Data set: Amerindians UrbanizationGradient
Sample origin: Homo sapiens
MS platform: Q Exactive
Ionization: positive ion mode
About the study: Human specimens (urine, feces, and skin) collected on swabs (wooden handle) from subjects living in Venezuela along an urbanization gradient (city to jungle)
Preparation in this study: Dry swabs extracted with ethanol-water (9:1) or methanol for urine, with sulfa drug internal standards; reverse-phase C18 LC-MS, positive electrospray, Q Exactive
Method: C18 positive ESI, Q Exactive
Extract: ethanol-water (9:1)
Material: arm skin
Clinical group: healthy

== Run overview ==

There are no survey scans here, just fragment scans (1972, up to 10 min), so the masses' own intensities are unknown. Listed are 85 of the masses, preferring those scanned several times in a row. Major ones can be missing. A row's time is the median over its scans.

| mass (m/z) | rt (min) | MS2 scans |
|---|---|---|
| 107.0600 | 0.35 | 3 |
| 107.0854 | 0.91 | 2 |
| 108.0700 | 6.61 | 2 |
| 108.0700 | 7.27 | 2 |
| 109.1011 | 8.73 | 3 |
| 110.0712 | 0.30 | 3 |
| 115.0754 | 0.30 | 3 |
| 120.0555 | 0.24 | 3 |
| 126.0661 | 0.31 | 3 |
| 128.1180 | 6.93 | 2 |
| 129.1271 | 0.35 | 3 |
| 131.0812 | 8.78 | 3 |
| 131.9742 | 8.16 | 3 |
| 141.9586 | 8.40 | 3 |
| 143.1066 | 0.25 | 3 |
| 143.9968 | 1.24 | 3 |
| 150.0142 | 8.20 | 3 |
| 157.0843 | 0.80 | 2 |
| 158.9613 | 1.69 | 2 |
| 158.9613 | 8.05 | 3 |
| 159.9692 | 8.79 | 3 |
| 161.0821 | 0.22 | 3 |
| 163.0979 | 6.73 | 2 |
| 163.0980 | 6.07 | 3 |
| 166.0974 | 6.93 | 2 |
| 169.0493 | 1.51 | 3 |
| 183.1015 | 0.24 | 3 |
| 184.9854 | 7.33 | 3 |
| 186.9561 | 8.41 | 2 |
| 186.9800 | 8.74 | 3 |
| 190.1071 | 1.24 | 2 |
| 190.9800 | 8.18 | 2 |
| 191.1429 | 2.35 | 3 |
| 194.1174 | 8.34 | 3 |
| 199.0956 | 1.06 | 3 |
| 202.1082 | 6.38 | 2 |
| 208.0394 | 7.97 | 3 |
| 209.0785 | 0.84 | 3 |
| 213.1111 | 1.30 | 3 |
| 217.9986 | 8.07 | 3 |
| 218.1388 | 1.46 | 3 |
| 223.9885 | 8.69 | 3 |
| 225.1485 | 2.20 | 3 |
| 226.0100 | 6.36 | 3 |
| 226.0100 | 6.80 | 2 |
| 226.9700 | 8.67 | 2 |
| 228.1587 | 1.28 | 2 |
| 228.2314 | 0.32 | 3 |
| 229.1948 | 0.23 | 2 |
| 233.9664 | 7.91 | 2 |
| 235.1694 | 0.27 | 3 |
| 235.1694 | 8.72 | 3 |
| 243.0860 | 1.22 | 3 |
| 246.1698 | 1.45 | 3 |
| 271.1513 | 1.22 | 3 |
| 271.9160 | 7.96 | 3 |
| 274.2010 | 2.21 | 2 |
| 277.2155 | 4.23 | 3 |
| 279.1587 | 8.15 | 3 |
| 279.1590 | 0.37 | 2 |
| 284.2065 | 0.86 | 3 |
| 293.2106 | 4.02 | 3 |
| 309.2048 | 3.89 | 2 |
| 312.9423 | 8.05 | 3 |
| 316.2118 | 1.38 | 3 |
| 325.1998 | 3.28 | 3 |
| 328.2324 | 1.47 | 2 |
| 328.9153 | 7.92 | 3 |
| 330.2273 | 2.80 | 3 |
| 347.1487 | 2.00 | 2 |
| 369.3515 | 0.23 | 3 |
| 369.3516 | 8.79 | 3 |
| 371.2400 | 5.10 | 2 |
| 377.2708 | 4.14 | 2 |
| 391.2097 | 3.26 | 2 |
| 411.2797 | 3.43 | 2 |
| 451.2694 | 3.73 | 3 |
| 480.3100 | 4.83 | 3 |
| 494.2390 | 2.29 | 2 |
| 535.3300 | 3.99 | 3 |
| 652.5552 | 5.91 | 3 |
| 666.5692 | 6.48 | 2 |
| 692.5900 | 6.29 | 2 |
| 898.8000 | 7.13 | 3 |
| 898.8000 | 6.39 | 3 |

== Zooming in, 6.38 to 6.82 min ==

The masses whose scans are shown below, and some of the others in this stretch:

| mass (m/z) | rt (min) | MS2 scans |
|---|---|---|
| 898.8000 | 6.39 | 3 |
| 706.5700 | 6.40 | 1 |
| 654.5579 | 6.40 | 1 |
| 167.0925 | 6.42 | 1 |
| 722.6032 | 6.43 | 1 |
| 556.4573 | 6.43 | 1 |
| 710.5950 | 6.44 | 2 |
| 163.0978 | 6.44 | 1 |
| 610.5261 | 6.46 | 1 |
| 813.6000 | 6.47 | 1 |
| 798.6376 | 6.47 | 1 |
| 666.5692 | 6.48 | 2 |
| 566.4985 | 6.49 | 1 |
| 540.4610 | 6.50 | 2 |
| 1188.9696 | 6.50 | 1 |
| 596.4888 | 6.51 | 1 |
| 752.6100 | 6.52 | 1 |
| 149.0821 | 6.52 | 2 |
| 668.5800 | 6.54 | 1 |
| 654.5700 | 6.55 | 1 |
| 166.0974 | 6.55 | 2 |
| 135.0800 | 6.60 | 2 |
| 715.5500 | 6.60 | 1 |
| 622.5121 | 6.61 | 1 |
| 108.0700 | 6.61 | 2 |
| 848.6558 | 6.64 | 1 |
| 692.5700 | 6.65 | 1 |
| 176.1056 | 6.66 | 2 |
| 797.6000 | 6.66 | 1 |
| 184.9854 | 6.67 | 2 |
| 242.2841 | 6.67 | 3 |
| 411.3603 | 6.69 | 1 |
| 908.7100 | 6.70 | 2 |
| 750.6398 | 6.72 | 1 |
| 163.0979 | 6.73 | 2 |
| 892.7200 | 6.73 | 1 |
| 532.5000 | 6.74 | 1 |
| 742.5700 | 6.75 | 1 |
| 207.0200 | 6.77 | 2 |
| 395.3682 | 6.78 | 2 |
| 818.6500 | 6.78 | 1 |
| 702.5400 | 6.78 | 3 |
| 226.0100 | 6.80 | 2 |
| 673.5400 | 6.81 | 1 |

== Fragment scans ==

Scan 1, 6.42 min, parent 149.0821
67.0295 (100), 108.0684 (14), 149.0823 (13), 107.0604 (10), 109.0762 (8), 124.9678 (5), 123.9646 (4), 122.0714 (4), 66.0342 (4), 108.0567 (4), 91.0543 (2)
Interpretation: Ion formula C7H9N4+; adduct and structure open. Confidence 1.00.
Fragment ions: 149.0823 = C7H9N4+ precursor; 122.0714 = C6H8N3+; 109.0762 = C6H9N2+; 108.0684 = C6H8N2+•; 107.0604 = C6H7N2+; 67.0295 = C3H3N2+

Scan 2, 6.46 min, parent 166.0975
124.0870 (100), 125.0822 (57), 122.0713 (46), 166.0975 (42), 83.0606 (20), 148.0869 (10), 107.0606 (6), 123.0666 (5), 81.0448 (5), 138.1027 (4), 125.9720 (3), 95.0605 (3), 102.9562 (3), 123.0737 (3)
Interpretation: Likely formula C8H11N3O ([M+H]+, ion C8H12N3O+). Confidence 0.88.
Structure candidates for C8H11N3O [M+H]+, most likely first: N-[(2-methylpyrimidin-4-yl)methyl]acetamide, CC(=O)NCc1ccnc(C)n1 (0.05); CC(=O)Cc1cnc(C)nc1N (in silico) (0.05); Cc1ncc(CCC=O)c(N)n1 (in silico) (0.03); other (0.87)
Fragment ions: 166.0975 = C8H12N3O+ precursor; 148.0869 = C8H10N3+; 138.1027 = C7H12N3+; 124.0870 = C6H10N3+; 122.0713 = C6H8N3+; 107.0606 = C6H7N2+; 83.0606 = C4H7N2+; 81.0448 = C4H5N2+

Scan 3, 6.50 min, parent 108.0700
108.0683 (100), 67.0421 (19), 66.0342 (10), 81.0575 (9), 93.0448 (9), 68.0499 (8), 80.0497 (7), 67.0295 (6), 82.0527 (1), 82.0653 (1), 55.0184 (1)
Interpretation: Fragments with one fitting formula: 93.0448 C5H5N2+, 80.0497 C5H6N+, 68.0499 C4H6N+, 67.0295 C3H3N2+, 66.0342 C4H4N+. No confident formula. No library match.

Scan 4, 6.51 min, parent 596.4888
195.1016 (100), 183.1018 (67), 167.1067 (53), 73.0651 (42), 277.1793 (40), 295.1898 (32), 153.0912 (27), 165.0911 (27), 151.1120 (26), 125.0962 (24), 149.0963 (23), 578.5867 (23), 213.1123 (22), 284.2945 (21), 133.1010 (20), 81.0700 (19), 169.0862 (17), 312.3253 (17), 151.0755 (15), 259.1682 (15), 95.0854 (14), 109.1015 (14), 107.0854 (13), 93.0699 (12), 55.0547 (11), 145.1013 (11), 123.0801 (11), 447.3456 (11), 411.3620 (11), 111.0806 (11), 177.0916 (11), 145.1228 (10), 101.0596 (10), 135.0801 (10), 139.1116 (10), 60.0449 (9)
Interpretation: Ion formula C35H66NO6+; adduct and structure open. Confidence 0.98.
Fragment ions: 312.3253 = C20H42NO+; 295.1898 = C17H27O4+; 284.2945 = C18H38NO+; 277.1793 = C17H25O3+; 259.1682 = C17H23O2+; 213.1123 = C11H17O4+; 195.1016 = C11H15O3+; 183.1018 = C10H15O3+; 177.0916 = C11H13O2+; 169.0862 = C9H13O3+; 167.1067 = C10H15O2+; 165.0911 = C10H13O2+; 153.0912 = C9H13O2+; 151.1120 = C10H15O+; 151.0755 = C9H11O2+; 149.0963 = C10H13O+; 145.1228 = C8H17O2+; 145.1013 = C11H13+; 139.1116 = C9H15O+; 135.0801 = C9H11O+; 111.0806 = C7H11O+; 109.1015 = C8H13+; 107.0854 = C8H11+; 101.0596 = C5H9O2+; 95.0854 = C7H11+; 93.0699 = C7H9+; 81.0700 = C6H9+; 73.0651 = C4H9O+; 55.0547 = C4H7+

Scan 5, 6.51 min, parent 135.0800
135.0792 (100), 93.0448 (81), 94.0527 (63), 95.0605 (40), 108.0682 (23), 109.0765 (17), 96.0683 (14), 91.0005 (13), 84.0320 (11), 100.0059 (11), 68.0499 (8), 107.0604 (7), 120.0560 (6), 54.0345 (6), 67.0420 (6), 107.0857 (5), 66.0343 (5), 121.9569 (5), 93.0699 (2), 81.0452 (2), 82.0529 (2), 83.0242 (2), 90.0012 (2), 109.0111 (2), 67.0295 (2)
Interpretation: Losses from the precursor: HCN to 108.0682. Fragments with one fitting formula: 107.0857 C8H11+, 107.0604 C6H7N2+, 95.0605 C5H7N2+, 93.0448 C5H5N2+, 68.0499 C4H6N+, 66.0343 C4H4N+. No confident formula. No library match.

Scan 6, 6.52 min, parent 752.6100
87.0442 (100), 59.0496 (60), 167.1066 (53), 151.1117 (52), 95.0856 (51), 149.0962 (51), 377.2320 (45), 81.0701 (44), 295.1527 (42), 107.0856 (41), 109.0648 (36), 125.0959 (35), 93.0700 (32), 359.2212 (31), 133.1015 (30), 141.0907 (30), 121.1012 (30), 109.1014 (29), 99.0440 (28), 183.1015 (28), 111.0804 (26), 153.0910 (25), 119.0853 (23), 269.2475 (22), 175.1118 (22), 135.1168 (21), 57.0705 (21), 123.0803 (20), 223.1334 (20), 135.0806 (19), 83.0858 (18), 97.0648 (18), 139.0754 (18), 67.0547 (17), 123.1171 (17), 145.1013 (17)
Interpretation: Fragments with one fitting formula: 145.1013 C11H13+, 135.1168 C10H15+, 123.1171 C9H15+, 119.0853 C9H11+, 109.1014 C8H13+, 107.0856 C8H11+, 95.0856 C7H11+, 93.0700 C7H9+, 87.0442 C4H7O2+, 83.0858 C6H11+, 81.0701 C6H9+, 67.0547 C5H7+, 59.0496 C3H7O+, 57.0705 C4H9+. No confident formula. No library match.

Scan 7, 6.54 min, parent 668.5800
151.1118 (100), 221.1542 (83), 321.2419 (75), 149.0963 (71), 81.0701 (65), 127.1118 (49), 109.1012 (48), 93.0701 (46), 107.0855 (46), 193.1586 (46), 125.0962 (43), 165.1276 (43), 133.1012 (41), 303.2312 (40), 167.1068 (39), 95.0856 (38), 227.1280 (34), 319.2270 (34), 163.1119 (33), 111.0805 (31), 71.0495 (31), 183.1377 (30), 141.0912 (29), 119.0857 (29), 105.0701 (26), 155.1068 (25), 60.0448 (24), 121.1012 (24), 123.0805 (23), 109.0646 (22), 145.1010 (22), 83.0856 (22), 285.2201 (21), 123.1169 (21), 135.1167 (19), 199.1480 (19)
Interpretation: Formula candidates: C40H78NO6+ 0.54. Assuming C40H78NO6+: peaks explained: 321.2419 C20H33O3+, 319.2270 C20H31O3+, 303.2312 C20H31O2+, 285.2201 C20H29O+, 227.1280 C12H19O4+, 221.1542 C14H21O2+, 199.1480 C15H19+, 193.1586 C13H21O+, 183.1377 C11H19O2+, 167.1068 C10H15O2+, 165.1276 C11H17O+, 163.1119 C11H15O+, 155.1068 C9H15O2+, 151.1118 C10H15O+, 149.0963 C10H13O+, 145.1010 C11H13+, 141.0912 C8H13O2+, 135.1167 C10H15+, 127.1118 C8H15O+, 123.1169 C9H15+, 119.0857 C9H11+, 111.0805 C7H11O+, 109.1012 C8H13+, 109.0646 C7H9O+, 107.0855 C8H11+, 105.0701 C8H9+, 95.0856 C7H11+, 93.0701 C7H9+, 83.0856 C6H11+, 81.0701 C6H9+, 71.0495 C4H7O+. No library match.

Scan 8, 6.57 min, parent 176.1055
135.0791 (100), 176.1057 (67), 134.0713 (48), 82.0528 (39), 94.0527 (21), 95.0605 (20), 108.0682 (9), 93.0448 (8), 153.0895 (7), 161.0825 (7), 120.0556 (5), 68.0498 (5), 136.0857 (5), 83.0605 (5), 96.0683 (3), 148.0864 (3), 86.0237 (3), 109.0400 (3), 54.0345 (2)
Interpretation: Fragments with one fitting formula: 68.0498 C4H6N+. No confident formula. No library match.

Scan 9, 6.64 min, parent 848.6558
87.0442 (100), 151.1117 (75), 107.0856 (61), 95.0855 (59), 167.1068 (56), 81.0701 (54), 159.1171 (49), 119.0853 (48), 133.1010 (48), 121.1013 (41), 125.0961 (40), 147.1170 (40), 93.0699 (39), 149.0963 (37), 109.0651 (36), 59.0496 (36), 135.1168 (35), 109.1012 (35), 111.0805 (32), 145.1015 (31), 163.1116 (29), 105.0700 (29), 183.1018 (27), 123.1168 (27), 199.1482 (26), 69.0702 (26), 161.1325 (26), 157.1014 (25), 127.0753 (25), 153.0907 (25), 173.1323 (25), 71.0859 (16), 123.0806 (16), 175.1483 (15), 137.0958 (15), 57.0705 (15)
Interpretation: Fragments with one fitting formula: 173.1323 C13H17+, 161.1325 C12H17+, 159.1171 C12H15+, 157.1014 C12H13+, 147.1170 C11H15+, 145.1015 C11H13+, 135.1168 C10H15+, 123.1168 C9H15+, 119.0853 C9H11+, 109.1012 C8H13+, 109.0651 C7H9O+, 107.0856 C8H11+, 105.0700 C8H9+, 95.0855 C7H11+, 93.0699 C7H9+, 87.0442 C4H7O2+, 81.0701 C6H9+, 71.0859 C5H11+, 69.0702 C5H9+, 59.0496 C3H7O+, 57.0705 C4H9+. No confident formula. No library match.

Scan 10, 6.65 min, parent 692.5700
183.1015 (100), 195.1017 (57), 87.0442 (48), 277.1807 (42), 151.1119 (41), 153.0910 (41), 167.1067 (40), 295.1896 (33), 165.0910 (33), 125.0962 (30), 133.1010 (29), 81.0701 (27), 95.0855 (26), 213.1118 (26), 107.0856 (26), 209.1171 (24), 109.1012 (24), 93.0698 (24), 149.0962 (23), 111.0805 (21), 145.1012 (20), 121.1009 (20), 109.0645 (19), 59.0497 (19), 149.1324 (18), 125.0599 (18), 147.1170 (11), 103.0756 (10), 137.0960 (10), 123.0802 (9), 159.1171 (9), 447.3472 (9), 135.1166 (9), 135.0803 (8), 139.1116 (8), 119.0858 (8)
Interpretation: Fragments with one fitting formula: 159.1171 C12H15+, 149.1324 C11H17+, 147.1170 C11H15+, 145.1012 C11H13+, 135.1166 C10H15+, 119.0858 C9H11+, 109.1012 C8H13+, 107.0856 C8H11+, 95.0855 C7H11+, 93.0698 C7H9+, 87.0442 C4H7O2+, 81.0701 C6H9+, 59.0497 C3H7O+. Formula candidates: C38H78NO9+ 0.16. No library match.

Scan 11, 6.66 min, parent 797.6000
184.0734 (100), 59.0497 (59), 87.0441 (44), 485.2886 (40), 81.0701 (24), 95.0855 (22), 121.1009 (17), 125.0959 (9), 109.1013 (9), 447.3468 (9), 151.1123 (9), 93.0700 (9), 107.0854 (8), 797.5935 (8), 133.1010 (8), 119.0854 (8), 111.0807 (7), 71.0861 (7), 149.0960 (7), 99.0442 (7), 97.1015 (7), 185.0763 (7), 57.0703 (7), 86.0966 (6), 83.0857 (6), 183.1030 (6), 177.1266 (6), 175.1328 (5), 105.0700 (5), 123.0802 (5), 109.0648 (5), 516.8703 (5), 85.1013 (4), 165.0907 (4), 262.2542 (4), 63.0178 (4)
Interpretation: Fragments with one fitting formula: 151.1123 C10H15O+, 119.0854 C9H11+, 109.1013 C8H13+, 107.0854 C8H11+, 105.0700 C8H9+, 97.1015 C7H13+, 95.0855 C7H11+, 93.0700 C7H9+, 87.0441 C4H7O2+, 86.0966 C5H12N+, 83.0857 C6H11+, 81.0701 C6H9+, 71.0861 C5H11+, 59.0497 C3H7O+, 57.0703 C4H9+. No confident formula. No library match.

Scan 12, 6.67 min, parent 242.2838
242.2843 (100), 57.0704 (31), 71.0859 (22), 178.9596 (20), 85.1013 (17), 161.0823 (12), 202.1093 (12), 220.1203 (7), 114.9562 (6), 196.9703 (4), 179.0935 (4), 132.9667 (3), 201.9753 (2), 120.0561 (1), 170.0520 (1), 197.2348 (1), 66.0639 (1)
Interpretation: Ion formula C16H36N+; adduct and structure open. Confidence 1.00. Likely class: Organonitrogen compounds.
Fragment ions: 242.2843 = C16H36N+ precursor; 85.1013 = C6H13+; 71.0859 = C5H11+; 57.0704 = C4H9+

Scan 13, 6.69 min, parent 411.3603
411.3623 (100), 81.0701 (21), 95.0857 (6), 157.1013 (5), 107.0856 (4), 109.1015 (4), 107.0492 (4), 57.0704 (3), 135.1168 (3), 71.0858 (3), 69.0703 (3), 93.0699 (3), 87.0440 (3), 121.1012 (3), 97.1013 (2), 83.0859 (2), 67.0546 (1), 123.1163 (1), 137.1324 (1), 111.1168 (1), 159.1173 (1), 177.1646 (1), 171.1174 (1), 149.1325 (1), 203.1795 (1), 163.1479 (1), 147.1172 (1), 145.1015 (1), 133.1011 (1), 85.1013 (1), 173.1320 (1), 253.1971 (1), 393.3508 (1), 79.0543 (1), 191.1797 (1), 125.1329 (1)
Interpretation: Ion formula C29H47O+; adduct and structure open. Confidence 1.00. Likely class: Steroids and steroid derivatives.
Fragment ions: 411.3623 = C29H47O+ precursor; 203.1795 = C15H23+; 177.1646 = C13H21+; 173.1320 = C13H17+; 171.1174 = C13H15+; 163.1479 = C12H19+; 159.1173 = C12H15+; 157.1013 = C12H13+; 149.1325 = C11H17+; 147.1172 = C11H15+; 145.1015 = C11H13+; 137.1324 = C10H17+; 135.1168 = C10H15+; 123.1163 = C9H15+; 111.1168 = C8H15+; 109.1015 = C8H13+; 107.0856 = C8H11+; 107.0492 = C7H7O+; 97.1013 = C7H13+; 95.0857 = C7H11+; 93.0699 = C7H9+; 85.1013 = C6H13+; 83.0859 = C6H11+; 81.0701 = C6H9+; 71.0858 = C5H11+; 69.0703 = C5H9+; 67.0546 = C5H7+; 57.0704 = C4H9+

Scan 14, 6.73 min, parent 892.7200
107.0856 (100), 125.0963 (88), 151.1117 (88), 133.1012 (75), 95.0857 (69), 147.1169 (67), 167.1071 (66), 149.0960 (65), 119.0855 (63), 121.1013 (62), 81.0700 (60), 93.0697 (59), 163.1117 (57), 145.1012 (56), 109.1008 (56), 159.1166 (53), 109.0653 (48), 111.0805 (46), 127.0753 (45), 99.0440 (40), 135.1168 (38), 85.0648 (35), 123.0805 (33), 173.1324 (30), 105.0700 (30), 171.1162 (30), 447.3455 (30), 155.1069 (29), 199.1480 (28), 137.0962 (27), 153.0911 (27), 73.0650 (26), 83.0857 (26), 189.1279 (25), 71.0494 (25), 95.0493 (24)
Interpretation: Fragments with one fitting formula: 173.1324 C13H17+, 159.1166 C12H15+, 147.1169 C11H15+, 145.1012 C11H13+, 135.1168 C10H15+, 119.0855 C9H11+, 109.1008 C8H13+, 109.0653 C7H9O+, 107.0856 C8H11+, 105.0700 C8H9+, 95.0857 C7H11+, 93.0697 C7H9+, 83.0857 C6H11+, 81.0700 C6H9+. No confident formula. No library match.

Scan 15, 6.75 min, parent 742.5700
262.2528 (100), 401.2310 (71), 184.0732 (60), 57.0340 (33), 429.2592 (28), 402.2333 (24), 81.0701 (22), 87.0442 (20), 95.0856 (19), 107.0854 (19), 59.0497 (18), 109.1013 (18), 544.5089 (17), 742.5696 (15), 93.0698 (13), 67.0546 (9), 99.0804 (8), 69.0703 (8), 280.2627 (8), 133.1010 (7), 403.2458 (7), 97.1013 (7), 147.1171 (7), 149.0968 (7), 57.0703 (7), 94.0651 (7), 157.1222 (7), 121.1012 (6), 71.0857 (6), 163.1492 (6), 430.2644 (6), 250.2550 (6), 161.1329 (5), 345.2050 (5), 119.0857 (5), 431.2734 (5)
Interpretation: Lipid: PC O-34:3 (C42H80NO7P, [M+H]+).
Fragment ions: 742.5696 = C42H81NO7P+ precursor; 544.5089 = C36H66NO2+; 280.2627 = C18H34NO+; 262.2528 = C18H32N+; 184.0732 = C5H15NO4P+; 163.1492 = C12H19+; 161.1329 = C12H17+; 157.1222 = C9H17O2+; 149.0968 = C10H13O+; 147.1171 = C11H15+; 119.0857 = C9H11+; 109.1013 = C8H13+; 107.0854 = C8H11+; 99.0804 = C6H11O+; 97.1013 = C7H13+; 95.0856 = C7H11+; 94.0651 = C6H8N+; 93.0698 = C7H9+; 87.0442 = C4H7O2+; 81.0701 = C6H9+; 71.0857 = C5H11+; 69.0703 = C5H9+; 67.0546 = C5H7+; 59.0497 = C3H7O+; 57.0703 = C4H9+; 57.0340 = C3H5O+

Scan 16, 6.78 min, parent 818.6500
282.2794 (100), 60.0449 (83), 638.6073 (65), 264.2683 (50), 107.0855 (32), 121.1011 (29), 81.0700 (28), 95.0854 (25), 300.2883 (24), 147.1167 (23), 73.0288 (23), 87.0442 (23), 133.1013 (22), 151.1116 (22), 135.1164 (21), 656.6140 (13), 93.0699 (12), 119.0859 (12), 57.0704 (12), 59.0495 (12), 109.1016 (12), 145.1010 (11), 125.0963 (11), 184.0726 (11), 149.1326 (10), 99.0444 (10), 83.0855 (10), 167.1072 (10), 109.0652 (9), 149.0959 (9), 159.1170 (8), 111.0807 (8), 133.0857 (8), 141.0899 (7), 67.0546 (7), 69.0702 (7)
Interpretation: Fragments with one fitting formula: 159.1170 C12H15+, 149.1326 C11H17+, 147.1167 C11H15+, 145.1010 C11H13+, 135.1164 C10H15+, 119.0859 C9H11+, 109.1016 C8H13+, 109.0652 C7H9O+, 107.0855 C8H11+, 99.0444 C5H7O2+, 95.0854 C7H11+, 93.0699 C7H9+, 87.0442 C4H7O2+, 83.0855 C6H11+, 81.0700 C6H9+, 73.0288 C3H5O2+, 69.0702 C5H9+, 67.0546 C5H7+, 60.0449 C2H6NO+, 59.0495 C3H7O+, 57.0704 C4H9+. No confident formula. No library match.

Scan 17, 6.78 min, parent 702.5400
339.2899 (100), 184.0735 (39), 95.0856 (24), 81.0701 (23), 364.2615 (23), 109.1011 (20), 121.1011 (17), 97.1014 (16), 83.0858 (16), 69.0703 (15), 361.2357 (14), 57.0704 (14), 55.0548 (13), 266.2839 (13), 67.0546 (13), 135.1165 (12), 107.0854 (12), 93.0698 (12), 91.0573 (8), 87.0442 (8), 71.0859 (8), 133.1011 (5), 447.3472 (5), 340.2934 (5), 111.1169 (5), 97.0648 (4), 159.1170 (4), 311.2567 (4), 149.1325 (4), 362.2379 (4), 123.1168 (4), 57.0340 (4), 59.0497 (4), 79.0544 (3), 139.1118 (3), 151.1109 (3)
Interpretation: Ion formula C39H77NO7P+; adduct and structure open. Confidence 1.00. Likely class: Glycerophospholipids.
Fragment ions: 361.2357 = C22H33O4+; 339.2899 = C21H39O3+; 311.2567 = C19H35O3+; 266.2839 = C18H36N+; 184.0735 = C5H15NO4P+; 159.1170 = C12H15+; 149.1325 = C11H17+; 135.1165 = C10H15+; 111.1169 = C8H15+; 109.1011 = C8H13+; 107.0854 = C8H11+; 97.1014 = C7H13+; 97.0648 = C6H9O+; 95.0856 = C7H11+; 93.0698 = C7H9+; 87.0442 = C4H7O2+; 83.0858 = C6H11+; 81.0701 = C6H9+; 71.0859 = C5H11+; 69.0703 = C5H9+; 67.0546 = C5H7+; 57.0704 = C4H9+; 55.0548 = C4H7+

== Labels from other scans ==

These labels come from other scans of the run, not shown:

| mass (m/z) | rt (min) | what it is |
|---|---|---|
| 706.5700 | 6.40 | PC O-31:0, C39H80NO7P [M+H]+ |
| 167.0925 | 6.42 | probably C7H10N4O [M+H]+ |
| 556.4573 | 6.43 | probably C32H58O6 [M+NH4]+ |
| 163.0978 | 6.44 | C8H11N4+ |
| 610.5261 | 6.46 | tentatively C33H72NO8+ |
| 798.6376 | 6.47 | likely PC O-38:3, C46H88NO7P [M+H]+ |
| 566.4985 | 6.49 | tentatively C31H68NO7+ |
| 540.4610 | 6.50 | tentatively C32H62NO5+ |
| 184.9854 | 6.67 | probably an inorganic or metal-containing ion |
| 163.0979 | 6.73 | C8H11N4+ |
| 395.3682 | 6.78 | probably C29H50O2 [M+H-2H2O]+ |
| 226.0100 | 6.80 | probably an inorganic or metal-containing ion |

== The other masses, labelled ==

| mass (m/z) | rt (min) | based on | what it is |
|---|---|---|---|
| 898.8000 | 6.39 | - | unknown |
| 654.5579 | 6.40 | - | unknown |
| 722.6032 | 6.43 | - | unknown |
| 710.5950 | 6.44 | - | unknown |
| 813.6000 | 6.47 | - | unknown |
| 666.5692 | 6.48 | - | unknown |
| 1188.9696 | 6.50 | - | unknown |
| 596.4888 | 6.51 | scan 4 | C35H66NO6+ |
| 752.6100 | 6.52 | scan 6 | unknown |
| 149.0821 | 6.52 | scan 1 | C7H9N4+ |
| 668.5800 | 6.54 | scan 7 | unknown |
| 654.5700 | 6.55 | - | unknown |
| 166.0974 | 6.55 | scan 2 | probably C8H11N3O [M+H]+ |
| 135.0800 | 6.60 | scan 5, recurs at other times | unknown (perhaps background, or a peak's tail) |
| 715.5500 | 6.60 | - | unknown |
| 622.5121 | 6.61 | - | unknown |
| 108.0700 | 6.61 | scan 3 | unknown |
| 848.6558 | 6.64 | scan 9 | unknown |
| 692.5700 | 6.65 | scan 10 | unknown |
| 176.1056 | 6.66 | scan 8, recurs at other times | unknown (perhaps background, or a peak's tail) |
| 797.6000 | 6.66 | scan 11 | unknown |
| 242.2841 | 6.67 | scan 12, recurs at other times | C16H36N+ (perhaps background, or a peak's tail) |
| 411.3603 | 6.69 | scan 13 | C29H47O+ |
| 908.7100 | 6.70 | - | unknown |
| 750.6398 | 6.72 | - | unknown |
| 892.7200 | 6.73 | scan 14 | unknown |
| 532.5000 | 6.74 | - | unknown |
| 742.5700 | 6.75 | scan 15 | PC O-34:3, C42H80NO7P [M+H]+ |
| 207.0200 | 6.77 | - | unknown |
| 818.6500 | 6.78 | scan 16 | unknown |
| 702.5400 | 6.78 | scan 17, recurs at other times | C39H77NO7P+ (perhaps background, or a peak's tail) |
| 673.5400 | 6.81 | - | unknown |